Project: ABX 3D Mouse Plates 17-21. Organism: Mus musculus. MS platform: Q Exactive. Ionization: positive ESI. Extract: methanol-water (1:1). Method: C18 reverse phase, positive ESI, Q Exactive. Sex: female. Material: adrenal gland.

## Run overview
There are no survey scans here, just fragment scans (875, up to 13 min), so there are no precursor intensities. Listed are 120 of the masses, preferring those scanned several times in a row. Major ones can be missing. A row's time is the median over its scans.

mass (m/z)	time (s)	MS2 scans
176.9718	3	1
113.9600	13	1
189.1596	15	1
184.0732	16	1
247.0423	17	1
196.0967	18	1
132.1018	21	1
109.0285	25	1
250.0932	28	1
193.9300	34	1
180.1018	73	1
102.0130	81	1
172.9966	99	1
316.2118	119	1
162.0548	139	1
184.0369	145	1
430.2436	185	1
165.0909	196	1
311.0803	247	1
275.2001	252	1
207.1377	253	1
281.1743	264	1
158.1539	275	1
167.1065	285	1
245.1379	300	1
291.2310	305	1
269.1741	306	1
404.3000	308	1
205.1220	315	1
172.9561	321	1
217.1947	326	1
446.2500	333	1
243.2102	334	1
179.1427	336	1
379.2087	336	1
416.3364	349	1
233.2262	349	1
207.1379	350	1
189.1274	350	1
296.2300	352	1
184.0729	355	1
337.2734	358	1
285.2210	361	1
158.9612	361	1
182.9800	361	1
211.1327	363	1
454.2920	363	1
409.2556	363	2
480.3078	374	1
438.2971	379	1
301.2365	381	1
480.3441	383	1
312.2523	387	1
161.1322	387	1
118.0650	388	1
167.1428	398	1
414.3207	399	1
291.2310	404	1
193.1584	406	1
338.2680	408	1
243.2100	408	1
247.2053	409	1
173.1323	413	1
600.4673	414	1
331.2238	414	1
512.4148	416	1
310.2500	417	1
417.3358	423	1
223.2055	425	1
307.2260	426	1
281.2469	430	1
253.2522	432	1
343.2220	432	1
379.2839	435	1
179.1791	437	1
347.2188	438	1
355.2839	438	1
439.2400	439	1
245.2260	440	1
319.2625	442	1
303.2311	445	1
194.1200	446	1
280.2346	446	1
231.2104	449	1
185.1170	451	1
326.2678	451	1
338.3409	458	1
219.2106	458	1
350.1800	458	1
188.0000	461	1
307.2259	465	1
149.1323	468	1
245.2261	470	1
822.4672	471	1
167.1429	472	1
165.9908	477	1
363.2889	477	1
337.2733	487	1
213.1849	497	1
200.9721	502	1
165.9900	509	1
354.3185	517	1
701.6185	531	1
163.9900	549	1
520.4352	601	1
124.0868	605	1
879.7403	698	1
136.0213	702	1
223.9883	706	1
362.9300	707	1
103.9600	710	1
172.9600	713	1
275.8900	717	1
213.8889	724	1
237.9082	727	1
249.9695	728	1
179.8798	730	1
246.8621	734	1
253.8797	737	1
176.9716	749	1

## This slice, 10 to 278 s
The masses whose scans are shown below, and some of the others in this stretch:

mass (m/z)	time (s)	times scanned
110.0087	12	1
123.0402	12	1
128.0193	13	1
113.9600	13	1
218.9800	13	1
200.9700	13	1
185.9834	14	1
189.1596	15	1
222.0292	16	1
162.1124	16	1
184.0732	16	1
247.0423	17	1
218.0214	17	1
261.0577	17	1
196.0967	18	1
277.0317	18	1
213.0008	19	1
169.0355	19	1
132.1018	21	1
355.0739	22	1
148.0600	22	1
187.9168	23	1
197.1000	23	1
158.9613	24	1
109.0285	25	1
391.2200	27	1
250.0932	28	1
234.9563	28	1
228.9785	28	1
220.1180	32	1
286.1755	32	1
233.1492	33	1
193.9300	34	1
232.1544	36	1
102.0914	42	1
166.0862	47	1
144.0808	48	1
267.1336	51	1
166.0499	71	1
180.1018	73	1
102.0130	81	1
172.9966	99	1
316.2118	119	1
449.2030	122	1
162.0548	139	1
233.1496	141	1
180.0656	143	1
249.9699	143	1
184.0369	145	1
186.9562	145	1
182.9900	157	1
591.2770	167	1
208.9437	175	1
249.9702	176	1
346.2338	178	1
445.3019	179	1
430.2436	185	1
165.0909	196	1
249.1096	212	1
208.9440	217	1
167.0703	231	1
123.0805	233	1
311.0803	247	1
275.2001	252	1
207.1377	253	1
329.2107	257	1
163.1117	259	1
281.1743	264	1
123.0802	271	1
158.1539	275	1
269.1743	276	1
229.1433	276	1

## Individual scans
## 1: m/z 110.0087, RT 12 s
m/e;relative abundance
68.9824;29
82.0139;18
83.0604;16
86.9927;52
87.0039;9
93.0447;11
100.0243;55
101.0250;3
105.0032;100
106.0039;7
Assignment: Reads as magnesium adduct ion (MgC3H4NO2+).

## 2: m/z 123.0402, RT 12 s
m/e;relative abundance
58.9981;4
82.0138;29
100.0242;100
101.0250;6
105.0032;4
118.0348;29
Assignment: Reads as magnesium adduct ion (MgC4H7N2O+).

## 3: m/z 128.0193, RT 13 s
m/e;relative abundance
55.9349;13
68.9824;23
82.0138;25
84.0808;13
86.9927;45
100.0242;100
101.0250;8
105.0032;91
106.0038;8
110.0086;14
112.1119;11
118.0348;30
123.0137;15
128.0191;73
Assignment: Reads as magnesium adduct ion (MgC3H6NO3+).

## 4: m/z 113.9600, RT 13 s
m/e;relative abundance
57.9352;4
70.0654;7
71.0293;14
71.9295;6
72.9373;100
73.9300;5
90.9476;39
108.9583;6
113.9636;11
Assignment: Reads as inorganic or metal-containing ion.

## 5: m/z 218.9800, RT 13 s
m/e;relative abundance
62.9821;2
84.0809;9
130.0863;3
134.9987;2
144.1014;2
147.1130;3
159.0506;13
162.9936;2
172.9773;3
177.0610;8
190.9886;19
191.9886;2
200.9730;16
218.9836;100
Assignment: Formula: undetermined. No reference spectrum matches.

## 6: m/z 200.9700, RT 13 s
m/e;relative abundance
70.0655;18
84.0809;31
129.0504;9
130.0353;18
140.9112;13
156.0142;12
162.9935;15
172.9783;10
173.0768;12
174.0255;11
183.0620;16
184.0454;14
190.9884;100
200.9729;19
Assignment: Reads as inorganic or metal-containing ion. This scan alone may not settle the call.

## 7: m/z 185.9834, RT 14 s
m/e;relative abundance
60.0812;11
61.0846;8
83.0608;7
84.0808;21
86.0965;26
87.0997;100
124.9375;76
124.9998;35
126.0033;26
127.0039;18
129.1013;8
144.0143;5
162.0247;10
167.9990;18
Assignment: Formula: undetermined. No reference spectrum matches.

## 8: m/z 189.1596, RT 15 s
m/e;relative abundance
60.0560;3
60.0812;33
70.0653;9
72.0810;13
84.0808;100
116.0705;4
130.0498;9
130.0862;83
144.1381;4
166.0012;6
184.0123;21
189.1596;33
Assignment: Neutral formula C9H20N2O2 ([M+H]+); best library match Nepsilon,nepsilon,nepsilon-trimethyllysine, SMILES C(CCC(N)C(=O)[O-])C[N+](C)(C)C.
Annotated peaks:
- m/z 189.1596 C9H21N2O2+ precursor
- m/z 144.1381 C8H18NO+
- m/z 130.0862 C6H12NO2+
- m/z 84.0808 C5H10N+
- m/z 60.0812 C3H10N+ protonated trimethylamine

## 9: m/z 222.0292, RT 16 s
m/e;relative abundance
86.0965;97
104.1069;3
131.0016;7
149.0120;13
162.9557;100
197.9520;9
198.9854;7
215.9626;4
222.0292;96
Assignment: Tentatively Phosphocholine, C[N+](C)(C)CCOP(=O)([O-])O (C5H14NO4P, [M+K]+).
Annotated peaks:
- m/z 222.0292 C5H14KNO4P+ precursor
- m/z 162.9557 C2H5KO4P+
- m/z 86.0965 C5H12N+
Structure candidates for C5H14NO4P [M+K]+, most likely first:
- 0.61 Phosphocholine, C[N+](C)(C)CCOP(=O)([O-])O
- 0.39 something else

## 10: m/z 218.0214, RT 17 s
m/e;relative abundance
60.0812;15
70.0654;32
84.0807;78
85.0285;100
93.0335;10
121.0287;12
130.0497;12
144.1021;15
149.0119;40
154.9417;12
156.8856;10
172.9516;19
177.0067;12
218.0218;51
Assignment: By mass alone: 130.0497 C5H8NO3+, 93.0335 C6H5O+, 85.0285 C4H5O2+, 70.0654 C4H8N+. Formula: undetermined. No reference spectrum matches.

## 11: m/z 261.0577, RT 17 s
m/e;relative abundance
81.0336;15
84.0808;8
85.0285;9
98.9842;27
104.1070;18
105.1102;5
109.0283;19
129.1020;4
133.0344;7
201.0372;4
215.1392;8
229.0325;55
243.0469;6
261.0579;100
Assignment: Precursor loses H2O to 243.0469, CH4O to 229.0325. By mass alone: 109.0283 C6H5O2+, 85.0285 C4H5O2+, 81.0336 C5H5O+. Formula: undetermined. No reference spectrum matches.

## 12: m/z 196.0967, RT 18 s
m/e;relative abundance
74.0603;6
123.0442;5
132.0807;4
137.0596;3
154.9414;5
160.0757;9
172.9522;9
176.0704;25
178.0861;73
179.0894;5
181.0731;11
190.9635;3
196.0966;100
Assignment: Tentatively N-methyl-4,6,7-trihydroxy-1,2,3,4-tetrahydroisoquinoline, CN1Cc2cc(O)c(O)cc2C(O)C1 (C10H13NO3, [M+H]+).
Annotated peaks:
- m/z 196.0966 C10H14NO3+ precursor
- m/z 181.0731 C9H11NO3+•
- m/z 178.0861 C10H12NO2+
- m/z 160.0757 C10H10NO+
- m/z 137.0596 C8H9O2+
- m/z 132.0807 C9H10N+
- m/z 123.0442 C7H7O2+
- m/z 74.0603 C3H8NO+
Structure candidates for C10H13NO3 [M+H]+, most likely first:
- 0.55 N-methyl-4,6,7-trihydroxy-1,2,3,4-tetrahydroisoquinoline, CN1Cc2cc(O)c(O)cc2C(O)C1
- 0.09 2-methyl-3,4-dihydro-1H-isoquinoline-4,7,8-triol, CN1Cc2c(ccc(O)c2O)C(O)C1
- 0.03 CN1Cc2cc(O)c(O)cc2CC1O (in silico)
- 0.33 something else

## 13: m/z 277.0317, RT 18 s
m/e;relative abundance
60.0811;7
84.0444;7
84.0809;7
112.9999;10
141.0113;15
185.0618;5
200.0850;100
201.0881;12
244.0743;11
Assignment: By mass alone: 84.0444 C4H6NO+, 60.0811 C3H10N+. Formula: undetermined. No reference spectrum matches.

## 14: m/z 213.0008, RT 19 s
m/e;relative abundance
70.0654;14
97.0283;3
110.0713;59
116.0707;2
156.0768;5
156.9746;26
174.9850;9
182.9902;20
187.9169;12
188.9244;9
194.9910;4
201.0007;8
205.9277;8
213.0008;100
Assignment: Reads as metal adduct ion.

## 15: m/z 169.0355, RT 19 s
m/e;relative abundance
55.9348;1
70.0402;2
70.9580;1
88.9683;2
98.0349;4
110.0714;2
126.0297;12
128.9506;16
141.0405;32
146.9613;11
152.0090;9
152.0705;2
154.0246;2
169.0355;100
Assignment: [M+H]+ of C5H4N4O3, probably Uric acid, O=c1[nH]c(=O)c2[nH]c(O)nc2[nH]1. Likely class: Imidazopyrimidines.
Annotated peaks:
- m/z 169.0355 C5H5N4O3+ precursor
- m/z 141.0405 C4H5N4O2+
- m/z 126.0297 C4H4N3O2+
- m/z 98.0349 C3H4N3O+
Structure candidates for C5H4N4O3 [M+H]+, most likely first:
- 0.88 Uric acid, O=c1[nH]c(=O)c2[nH]c(O)nc2[nH]1
- 0.03 2,4-dihydro-1H-pyrazolo[4,3-d]pyrimidine-3,5,7-trione, O=c1[nH]c(=O)c2[nH][nH]c(=O)c2[nH]1
- 0.09 something else

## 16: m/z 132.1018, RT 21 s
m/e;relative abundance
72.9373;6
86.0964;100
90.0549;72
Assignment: [M+H]+ of C6H13NO2; a weak lead is Leucine, CC(C)CC(N)C(=O)O or something close to it. Likely class: Carboxylic acids and derivatives.
Annotated peaks:
- m/z 90.0549 C3H8NO2+
- m/z 86.0964 C5H12N+

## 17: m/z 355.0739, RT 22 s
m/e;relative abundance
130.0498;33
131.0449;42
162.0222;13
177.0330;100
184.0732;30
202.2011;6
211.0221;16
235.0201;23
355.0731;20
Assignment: [M+H]+ of C10H18N4O6S2; probably Cys-Gly disulfide, NC(CSSCC(N)C(=O)NCC(=O)O)C(=O)NCC(=O)O or a near isomer.
Annotated peaks:
- m/z 355.0731 C10H19N4O6S2+ precursor
- m/z 235.0201 C7H11N2O3S2+
- m/z 211.0221 C8H9N3S2+•
- m/z 177.0330 C5H9N2O3S+
- m/z 162.0222 C5H8NO3S+
- m/z 131.0449 C4H7N2O3+
- m/z 130.0498 C5H8NO3+

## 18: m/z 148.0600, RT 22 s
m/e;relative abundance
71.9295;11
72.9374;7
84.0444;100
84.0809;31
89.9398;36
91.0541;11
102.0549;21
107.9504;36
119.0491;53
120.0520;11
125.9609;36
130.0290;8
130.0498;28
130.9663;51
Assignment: [M+H]+ of C5H9NO4, probably glutamic acid, NC(CCC(=O)O)C(=O)O. Much of the strong signal is not assigned to this ion.

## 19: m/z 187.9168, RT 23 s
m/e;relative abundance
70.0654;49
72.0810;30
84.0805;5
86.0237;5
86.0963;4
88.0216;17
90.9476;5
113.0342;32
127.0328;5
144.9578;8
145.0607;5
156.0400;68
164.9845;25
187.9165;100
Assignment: Formula: undetermined. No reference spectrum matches.

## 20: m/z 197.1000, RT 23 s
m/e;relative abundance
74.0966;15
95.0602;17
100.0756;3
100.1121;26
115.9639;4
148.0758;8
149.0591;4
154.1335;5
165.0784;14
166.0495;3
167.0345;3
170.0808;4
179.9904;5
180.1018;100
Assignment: By mass alone: 74.0966 C4H12N+. Formula: undetermined. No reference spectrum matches.

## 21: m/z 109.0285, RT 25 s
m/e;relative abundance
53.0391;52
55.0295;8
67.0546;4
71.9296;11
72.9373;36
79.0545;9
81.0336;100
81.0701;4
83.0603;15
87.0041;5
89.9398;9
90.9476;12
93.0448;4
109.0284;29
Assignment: The ion is C6H5O2+.
Annotated peaks:
- m/z 109.0284 C6H5O2+ precursor
- m/z 81.0336 C5H5O+
- m/z 53.0391 C4H5+
Structure candidates, most likely first:
- 0.09 5-Hydroxymethyl-2-furancarboxaldehyde, O=Cc1ccc(CO)o1 as [M+H-H2O]+
- 0.04 pyrylium-3-carbaldehyde, O=Cc1ccc[o+]c1 as [M]+
- 0.04 1,4-benzoquinone, O=C1C=CC(=O)C=C1 as [M+H]+
- 0.04 4-oxohexa-2,5-dienoic acid, C=CC(=O)C=CC(=O)O as [M+H-H2O]+
- 0.79 something else

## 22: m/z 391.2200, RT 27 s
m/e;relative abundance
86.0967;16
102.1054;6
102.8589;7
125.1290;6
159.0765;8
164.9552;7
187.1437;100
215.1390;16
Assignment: Likely formula C16H30N4O7 ([M+H]+, ion C16H31N4O7+). This scan alone may not settle the call.
Annotated peaks:
- m/z 215.1390 C10H19N2O3+
- m/z 187.1437 C9H19N2O2+
- m/z 159.0765 C6H11N2O3+
- m/z 86.0967 C5H12N+

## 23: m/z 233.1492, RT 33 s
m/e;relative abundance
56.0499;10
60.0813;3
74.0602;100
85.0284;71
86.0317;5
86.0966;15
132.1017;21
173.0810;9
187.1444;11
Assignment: Likely formula C10H20N2O4 ([M+H]+, ion C10H21N2O4+).
Annotated peaks:
- m/z 187.1444 C9H19N2O2+
- m/z 173.0810 C8H13O4+
- m/z 132.1017 C6H14NO2+
- m/z 86.0966 C5H12N+
- m/z 85.0284 C4H5O2+
- m/z 74.0602 C3H8NO+
- m/z 56.0499 C3H6N+

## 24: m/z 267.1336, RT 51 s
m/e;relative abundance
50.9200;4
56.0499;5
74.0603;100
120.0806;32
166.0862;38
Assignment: Likely formula C13H18N2O4 ([M+H]+, ion C13H19N2O4+).
Annotated peaks:
- m/z 166.0862 C9H12NO2+
- m/z 120.0806 C8H10N+
- m/z 74.0603 C3H8NO+
- m/z 56.0499 C3H6N+
Structure candidates for C13H18N2O4 [M+H]+, most likely first:
- 0.10 H-Thr-Phe-OH, CC(O)C(N)C(=O)NC(Cc1ccccc1)C(=O)O
- 0.90 something else

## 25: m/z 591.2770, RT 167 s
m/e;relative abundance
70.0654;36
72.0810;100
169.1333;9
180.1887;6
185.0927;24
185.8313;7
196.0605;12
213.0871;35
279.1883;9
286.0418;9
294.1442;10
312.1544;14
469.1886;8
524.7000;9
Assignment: Likely formula C27H38N6O9 ([M+H]+, ion C27H39N6O9+).
Annotated peaks:
- m/z 312.1544 C14H22N3O5+
- m/z 294.1442 C14H20N3O4+
- m/z 286.0418 C8H8N5O7+
- m/z 196.0605 C9H10NO4+
- m/z 185.0927 C8H13N2O3+
- m/z 169.1333 C9H17N2O+
- m/z 72.0810 C4H10N+
- m/z 70.0654 C4H8N+

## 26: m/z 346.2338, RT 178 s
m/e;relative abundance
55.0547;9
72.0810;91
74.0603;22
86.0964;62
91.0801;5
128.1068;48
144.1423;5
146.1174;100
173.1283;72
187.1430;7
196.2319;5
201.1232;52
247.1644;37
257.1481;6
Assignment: Likely formula C16H31N3O5 ([M+H]+, ion C16H32N3O5+).
Annotated peaks:
- m/z 247.1644 C11H23N2O4+
- m/z 201.1232 C9H17N2O3+
- m/z 187.1430 C9H19N2O2+
- m/z 173.1283 C8H17N2O2+
- m/z 146.1174 C7H16NO2+
- m/z 128.1068 C7H14NO+
- m/z 86.0964 C5H12N+
- m/z 74.0603 C3H8NO+
- m/z 72.0810 C4H10N+
- m/z 55.0547 C4H7+

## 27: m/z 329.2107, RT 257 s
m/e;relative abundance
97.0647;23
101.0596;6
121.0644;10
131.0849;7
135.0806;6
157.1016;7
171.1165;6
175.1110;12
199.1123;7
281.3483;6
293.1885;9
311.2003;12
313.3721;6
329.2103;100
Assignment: The ion is C21H29O3+.
Annotated peaks:
- m/z 329.2103 C21H29O3+ precursor
- m/z 311.2003 C21H27O2+
- m/z 293.1885 C21H25O+
- m/z 199.1123 C14H15O+
- m/z 175.1110 C12H15O+
- m/z 171.1165 C13H15+
- m/z 157.1016 C12H13+
- m/z 135.0806 C9H11O+
- m/z 131.0849 C10H11+
- m/z 121.0644 C8H9O+
- m/z 101.0596 C5H9O2+
- m/z 97.0647 C6H9O+

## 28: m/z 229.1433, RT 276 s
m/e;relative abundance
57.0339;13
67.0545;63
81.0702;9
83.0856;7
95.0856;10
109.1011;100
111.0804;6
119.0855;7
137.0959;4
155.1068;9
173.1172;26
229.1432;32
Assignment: Likely formula C12H20O4 ([M+H]+, ion C12H21O4+).
Annotated peaks:
- m/z 229.1432 C12H21O4+ precursor
- m/z 173.1172 C9H17O3+
- m/z 155.1068 C9H15O2+
- m/z 137.0959 C9H13O+
- m/z 119.0855 C9H11+
- m/z 111.0804 C7H11O+
- m/z 109.1011 C8H13+
- m/z 95.0856 C7H11+
- m/z 83.0856 C6H11+
- m/z 81.0702 C6H9+
- m/z 67.0545 C5H7+
- m/z 57.0339 C3H5O+

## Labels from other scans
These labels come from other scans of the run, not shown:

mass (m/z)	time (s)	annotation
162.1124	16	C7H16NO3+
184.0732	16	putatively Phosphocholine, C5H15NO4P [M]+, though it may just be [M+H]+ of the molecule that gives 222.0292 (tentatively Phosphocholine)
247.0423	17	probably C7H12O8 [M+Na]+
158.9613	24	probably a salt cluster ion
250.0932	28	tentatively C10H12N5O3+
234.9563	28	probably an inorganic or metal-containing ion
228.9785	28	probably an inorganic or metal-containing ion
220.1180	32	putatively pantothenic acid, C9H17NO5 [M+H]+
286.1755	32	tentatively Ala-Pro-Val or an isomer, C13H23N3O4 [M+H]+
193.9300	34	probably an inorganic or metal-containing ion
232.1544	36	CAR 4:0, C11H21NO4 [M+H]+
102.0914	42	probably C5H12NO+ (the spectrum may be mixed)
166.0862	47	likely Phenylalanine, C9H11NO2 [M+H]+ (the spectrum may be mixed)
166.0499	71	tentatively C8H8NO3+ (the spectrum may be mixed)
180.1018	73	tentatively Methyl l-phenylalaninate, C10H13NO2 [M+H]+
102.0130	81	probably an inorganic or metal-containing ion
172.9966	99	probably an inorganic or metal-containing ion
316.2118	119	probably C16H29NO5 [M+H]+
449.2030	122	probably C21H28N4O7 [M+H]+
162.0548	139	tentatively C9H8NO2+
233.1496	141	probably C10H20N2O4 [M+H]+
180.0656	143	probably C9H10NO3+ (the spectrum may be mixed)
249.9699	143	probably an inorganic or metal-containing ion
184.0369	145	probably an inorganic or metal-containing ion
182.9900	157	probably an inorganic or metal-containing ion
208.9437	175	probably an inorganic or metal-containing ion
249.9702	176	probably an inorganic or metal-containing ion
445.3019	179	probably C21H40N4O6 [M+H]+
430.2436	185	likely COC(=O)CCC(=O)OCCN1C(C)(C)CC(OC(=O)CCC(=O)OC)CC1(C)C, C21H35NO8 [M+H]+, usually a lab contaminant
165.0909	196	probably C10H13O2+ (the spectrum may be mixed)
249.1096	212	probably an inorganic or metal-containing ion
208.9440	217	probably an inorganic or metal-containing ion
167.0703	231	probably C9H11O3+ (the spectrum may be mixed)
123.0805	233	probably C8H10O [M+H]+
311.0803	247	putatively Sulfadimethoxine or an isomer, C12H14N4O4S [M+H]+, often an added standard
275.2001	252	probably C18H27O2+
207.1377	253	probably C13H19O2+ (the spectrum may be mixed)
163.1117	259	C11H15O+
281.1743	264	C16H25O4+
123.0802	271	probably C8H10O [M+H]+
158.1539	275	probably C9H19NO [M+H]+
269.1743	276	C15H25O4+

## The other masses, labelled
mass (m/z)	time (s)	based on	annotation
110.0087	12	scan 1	probably a magnesium adduct ion
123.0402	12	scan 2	probably a magnesium adduct ion
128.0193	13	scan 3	probably a magnesium adduct ion
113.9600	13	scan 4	probably an inorganic or metal-containing ion
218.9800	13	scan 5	unassigned
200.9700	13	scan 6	probably an inorganic or metal-containing ion
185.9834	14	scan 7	unassigned
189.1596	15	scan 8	putatively Nepsilon,nepsilon,nepsilon-trimethyllysine, C9H20N2O2 [M+H]+
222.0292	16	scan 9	tentatively Phosphocholine, C5H14NO4P [M+K]+
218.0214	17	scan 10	unassigned
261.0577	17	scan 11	unassigned
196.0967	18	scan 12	tentatively N-methyl-4,6,7-trihydroxy-1,2,3,4-tetrahydroisoquinoline, C10H13NO3 [M+H]+
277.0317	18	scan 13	unassigned
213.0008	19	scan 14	probably a metal adduct ion
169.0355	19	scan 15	likely Uric acid, C5H4N4O3 [M+H]+
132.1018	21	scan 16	tentatively Leucine or an isomer, C6H13NO2 [M+H]+
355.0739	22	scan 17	likely Cys-Gly disulfide or an isomer, C10H18N4O6S2 [M+H]+
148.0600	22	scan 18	likely glutamic acid, C5H9NO4 [M+H]+ (the spectrum may be mixed)
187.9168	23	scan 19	unassigned
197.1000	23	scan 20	unassigned
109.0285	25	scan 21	C6H5O2+
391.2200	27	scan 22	probably C16H30N4O7 [M+H]+
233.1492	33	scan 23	probably C10H20N2O4 [M+H]+
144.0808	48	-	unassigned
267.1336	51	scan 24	probably C13H18N2O4 [M+H]+
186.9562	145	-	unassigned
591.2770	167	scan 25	probably C27H38N6O9 [M+H]+
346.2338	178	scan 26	probably C16H31N3O5 [M+H]+
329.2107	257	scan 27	C21H29O3+
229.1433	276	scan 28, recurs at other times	probably C12H20O4 [M+H]+ (perhaps background, or a peak's tail)